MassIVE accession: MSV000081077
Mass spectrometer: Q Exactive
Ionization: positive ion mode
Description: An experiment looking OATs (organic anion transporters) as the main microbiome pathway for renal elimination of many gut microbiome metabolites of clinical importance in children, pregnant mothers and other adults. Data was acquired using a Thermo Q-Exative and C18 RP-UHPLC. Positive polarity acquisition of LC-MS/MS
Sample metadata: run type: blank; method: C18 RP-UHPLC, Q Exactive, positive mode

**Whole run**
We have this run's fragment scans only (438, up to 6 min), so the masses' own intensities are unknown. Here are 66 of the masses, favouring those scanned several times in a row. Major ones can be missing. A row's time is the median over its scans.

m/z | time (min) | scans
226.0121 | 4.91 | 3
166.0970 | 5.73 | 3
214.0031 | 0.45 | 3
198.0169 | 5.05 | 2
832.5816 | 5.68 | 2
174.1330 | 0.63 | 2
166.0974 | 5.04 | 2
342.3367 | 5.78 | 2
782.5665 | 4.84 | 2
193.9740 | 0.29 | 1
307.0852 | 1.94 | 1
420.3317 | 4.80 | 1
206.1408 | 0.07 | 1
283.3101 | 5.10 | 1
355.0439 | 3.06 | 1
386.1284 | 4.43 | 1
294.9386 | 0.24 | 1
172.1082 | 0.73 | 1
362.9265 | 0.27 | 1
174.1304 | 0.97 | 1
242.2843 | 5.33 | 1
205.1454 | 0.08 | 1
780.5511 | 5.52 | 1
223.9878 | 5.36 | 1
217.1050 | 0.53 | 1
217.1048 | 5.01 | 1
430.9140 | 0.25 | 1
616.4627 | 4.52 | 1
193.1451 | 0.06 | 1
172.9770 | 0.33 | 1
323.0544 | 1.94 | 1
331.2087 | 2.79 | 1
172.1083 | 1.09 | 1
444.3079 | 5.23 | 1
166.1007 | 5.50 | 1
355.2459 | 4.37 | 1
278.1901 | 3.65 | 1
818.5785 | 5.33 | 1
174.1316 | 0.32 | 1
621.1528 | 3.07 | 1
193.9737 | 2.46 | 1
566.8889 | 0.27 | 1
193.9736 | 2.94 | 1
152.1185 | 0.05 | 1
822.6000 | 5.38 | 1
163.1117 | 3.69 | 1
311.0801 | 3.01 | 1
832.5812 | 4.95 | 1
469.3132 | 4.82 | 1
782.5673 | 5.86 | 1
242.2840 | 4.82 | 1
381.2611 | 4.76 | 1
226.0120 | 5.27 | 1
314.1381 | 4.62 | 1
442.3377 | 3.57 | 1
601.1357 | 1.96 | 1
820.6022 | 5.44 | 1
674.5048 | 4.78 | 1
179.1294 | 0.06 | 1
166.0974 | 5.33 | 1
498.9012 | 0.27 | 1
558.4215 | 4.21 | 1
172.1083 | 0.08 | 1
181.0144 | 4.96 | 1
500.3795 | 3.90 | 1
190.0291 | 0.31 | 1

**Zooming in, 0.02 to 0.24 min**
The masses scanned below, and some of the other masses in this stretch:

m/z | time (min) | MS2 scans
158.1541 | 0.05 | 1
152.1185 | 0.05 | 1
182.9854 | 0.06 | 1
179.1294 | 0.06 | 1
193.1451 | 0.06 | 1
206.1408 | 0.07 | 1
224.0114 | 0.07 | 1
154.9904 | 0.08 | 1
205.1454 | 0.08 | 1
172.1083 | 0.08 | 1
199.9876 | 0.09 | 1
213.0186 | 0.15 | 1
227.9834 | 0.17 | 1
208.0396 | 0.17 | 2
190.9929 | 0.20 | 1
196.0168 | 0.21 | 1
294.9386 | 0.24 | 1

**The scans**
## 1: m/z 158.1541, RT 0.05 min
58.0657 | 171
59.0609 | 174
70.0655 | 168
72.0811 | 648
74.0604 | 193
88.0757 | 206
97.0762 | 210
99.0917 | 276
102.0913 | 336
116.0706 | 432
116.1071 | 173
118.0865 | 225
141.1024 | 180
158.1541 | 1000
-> Likely formula C9H19NO ([M+H]+, ion C9H20NO+).

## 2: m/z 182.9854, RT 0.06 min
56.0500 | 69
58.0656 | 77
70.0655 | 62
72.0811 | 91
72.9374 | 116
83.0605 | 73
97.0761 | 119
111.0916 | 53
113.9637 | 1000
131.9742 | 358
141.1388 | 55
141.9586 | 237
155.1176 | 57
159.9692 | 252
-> Likely inorganic or metal-containing ion. (p = 0.80)

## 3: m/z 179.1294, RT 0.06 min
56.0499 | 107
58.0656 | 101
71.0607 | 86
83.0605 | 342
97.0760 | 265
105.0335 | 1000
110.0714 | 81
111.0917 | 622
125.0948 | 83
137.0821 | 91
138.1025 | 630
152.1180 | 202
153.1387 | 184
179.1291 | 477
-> Tentative composition C9H15N4+. The call may need more than this one scan. (p = 0.82).
Peak assignments: 56.0499: C3H6N+; 58.0656: C3H8N+; 71.0607: C3H7N2+; 83.0605: C4H7N2+ loss of C5H8N2; 97.0760: C5H9N2+ loss of C4H6N2; 110.0714: C5H8N3+ loss of C4H7N; 111.0917: C6H11N2+ loss of C3H4N2; 137.0821: C6H9N4+ loss of C3H6; 138.1025: C7H12N3+ loss of C2H3N; 152.1180: C8H14N3+ loss of HCN; 179.1291: C9H15N4+ (precursor)

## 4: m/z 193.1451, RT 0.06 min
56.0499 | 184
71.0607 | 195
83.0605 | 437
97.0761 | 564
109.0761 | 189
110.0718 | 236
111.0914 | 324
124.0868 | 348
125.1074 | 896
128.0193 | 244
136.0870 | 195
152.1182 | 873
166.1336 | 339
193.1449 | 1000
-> Tentative composition C10H17N4+. This ion alone may not settle the call. (p = 0.90).
Peak assignments: 56.0499: C3H6N+; 71.0607: C3H7N2+; 83.0605: C4H7N2+; 97.0761: C5H9N2+ loss of C5H8N2; 109.0761: C6H9N2+ loss of C4H8N2; 110.0718: C5H8N3+ loss of C5H9N; 111.0914: C6H11N2+ loss of C4H6N2; 124.0868: C6H10N3+ loss of C4H7N; 125.1074: C7H13N2+ loss of C3H4N2; 136.0870: C7H10N3+ loss of C3H7N; 152.1182: C8H14N3+ loss of C2H3N; 166.1336: C9H16N3+ loss of HCN; 193.1449: C10H17N4+ (precursor)

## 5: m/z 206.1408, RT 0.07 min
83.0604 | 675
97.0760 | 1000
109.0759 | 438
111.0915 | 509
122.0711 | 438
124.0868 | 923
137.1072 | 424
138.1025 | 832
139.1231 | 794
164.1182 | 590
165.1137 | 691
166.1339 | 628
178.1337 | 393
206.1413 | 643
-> Tentative composition C10H16N5+. The call may need more than this one scan. (p = 0.74).
Peak assignments: 83.0604: C4H7N2+; 97.0760: C5H9N2+; 109.0759: C6H9N2+ loss of C4H7N3; 111.0915: C6H11N2+ loss of C4H5N3; 122.0711: C6H8N3+ loss of C4H8N2; 124.0868: C6H10N3+ loss of C4H6N2; 137.1072: C8H13N2+ loss of C2H3N3; 138.1025: C7H12N3+ loss of C3H4N2; 139.1231: C8H15N2+ loss of C2HN3; 164.1182: C9H14N3+ loss of CH2N2; 165.1137: C8H13N4+ loss of C2H3N; 166.1339: C9H16N3+ loss of CN2; 206.1413: C10H16N5+ (precursor)

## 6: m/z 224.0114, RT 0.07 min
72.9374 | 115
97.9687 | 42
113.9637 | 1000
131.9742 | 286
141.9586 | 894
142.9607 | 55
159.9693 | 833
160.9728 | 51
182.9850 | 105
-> Likely inorganic or metal-containing ion. (p = 0.80)

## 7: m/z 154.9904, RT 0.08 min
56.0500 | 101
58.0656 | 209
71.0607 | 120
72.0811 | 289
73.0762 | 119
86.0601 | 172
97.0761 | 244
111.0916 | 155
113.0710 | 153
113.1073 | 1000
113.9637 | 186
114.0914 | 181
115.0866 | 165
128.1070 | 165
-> Likely iron adduct ion: FeC4H7N2O+. This scan alone may not settle the call. (p = 0.90)

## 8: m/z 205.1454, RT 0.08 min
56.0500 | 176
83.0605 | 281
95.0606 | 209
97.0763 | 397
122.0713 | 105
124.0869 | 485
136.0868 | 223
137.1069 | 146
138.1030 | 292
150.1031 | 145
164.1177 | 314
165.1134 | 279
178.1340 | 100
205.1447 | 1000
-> Tentative composition C11H17N4+. (p = 0.81).
Peak assignments: 56.0500: C3H6N+; 83.0605: C4H7N2+; 95.0606: C5H7N2+; 97.0763: C5H9N2+; 122.0713: C6H8N3+ loss of C5H9N; 124.0869: C6H10N3+ loss of C5H7N; 136.0868: C7H10N3+ loss of C4H7N; 137.1069: C8H13N2+ loss of C3H4N2; 138.1030: C7H12N3+ loss of C4H5N; 150.1031: C8H12N3+ loss of C3H5N; 164.1177: C9H14N3+ loss of C2H3N; 165.1134: C8H13N4+ loss of C3H4; 178.1340: C10H16N3+ loss of HCN; 205.1447: C11H17N4+ (precursor)

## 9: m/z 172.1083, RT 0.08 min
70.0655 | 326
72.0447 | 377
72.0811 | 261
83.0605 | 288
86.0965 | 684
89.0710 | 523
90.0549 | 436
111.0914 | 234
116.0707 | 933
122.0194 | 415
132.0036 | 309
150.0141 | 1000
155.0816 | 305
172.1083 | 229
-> Tentative composition C7H14N3O2+. (p = 0.73).
Peak assignments: 70.0655: C4H8N+; 72.0447: C3H6NO+; 72.0811: C4H10N+; 83.0605: C4H7N2+ loss of C3H7NO2; 86.0965: C5H12N+ loss of C2H2N2O2; 89.0710: C3H9N2O+ loss of C4H5NO; 90.0549: C3H8NO2+ loss of C4H6N2; 111.0914: C6H11N2+ loss of CH3NO2; 116.0707: C5H10NO2+ loss of C2H4N2; 155.0816: C7H11N2O2+ loss of NH3; 172.1083: C7H14N3O2+ (precursor)

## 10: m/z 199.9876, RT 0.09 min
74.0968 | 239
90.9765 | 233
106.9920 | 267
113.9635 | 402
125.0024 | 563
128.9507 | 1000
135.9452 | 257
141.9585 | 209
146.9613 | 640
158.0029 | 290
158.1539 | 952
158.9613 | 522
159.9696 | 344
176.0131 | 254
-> Likely iron adduct ion: FeC5H8N2O3+. (p = 0.93)

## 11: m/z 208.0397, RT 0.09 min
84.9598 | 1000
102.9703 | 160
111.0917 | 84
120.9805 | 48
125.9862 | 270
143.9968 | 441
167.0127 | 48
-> Likely calcium adduct ion: CaC7H10N3O2+. (p = 0.60)

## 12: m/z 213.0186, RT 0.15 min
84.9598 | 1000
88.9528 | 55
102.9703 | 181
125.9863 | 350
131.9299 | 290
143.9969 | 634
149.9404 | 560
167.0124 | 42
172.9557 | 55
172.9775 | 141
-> Likely inorganic or metal-containing ion. (p = 0.80)

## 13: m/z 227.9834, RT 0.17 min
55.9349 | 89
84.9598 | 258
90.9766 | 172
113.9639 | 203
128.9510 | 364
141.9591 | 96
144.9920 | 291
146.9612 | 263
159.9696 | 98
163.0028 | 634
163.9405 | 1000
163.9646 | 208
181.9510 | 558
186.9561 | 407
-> Likely inorganic or metal-containing ion. (p = 0.80)

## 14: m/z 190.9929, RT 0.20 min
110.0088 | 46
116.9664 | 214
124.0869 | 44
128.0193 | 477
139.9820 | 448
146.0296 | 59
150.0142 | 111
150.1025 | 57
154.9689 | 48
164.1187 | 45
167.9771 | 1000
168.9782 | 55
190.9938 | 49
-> Likely inorganic or metal-containing ion. (p = 0.80)

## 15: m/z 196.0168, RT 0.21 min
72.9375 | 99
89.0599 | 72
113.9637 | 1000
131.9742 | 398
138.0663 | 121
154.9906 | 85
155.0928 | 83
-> Likely iron adduct ion: FeC6H10N3O+. (p = 0.50)

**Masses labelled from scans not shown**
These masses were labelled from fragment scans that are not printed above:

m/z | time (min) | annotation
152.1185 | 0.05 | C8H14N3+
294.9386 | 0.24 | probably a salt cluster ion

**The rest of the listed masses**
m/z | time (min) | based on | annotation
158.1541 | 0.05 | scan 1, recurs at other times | probably C9H19NO [M+H]+ (perhaps background, or a peak's tail)
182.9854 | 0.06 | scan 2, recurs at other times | probably an inorganic or metal-containing ion (perhaps background, or a peak's tail)
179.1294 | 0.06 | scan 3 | tentatively C9H15N4+
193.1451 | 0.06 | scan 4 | tentatively C10H17N4+
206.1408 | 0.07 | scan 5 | tentatively C10H16N5+
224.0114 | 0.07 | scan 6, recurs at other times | probably an inorganic or metal-containing ion (perhaps background, or a peak's tail)
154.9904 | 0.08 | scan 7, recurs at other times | probably an iron adduct ion (perhaps background, or a peak's tail)
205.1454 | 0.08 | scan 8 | tentatively C11H17N4+
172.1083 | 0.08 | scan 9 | tentatively C7H14N3O2+
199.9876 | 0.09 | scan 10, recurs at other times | probably an iron adduct ion (perhaps background, or a peak's tail)
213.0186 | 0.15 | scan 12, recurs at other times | probably an inorganic or metal-containing ion (perhaps background, or a peak's tail)
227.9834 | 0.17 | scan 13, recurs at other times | probably an inorganic or metal-containing ion (perhaps background, or a peak's tail)
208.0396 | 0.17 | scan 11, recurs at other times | probably a calcium adduct ion (perhaps background, or a peak's tail)
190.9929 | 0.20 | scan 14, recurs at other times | probably an inorganic or metal-containing ion (perhaps background, or a peak's tail)
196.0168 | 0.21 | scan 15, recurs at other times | probably an iron adduct ion (perhaps background, or a peak's tail)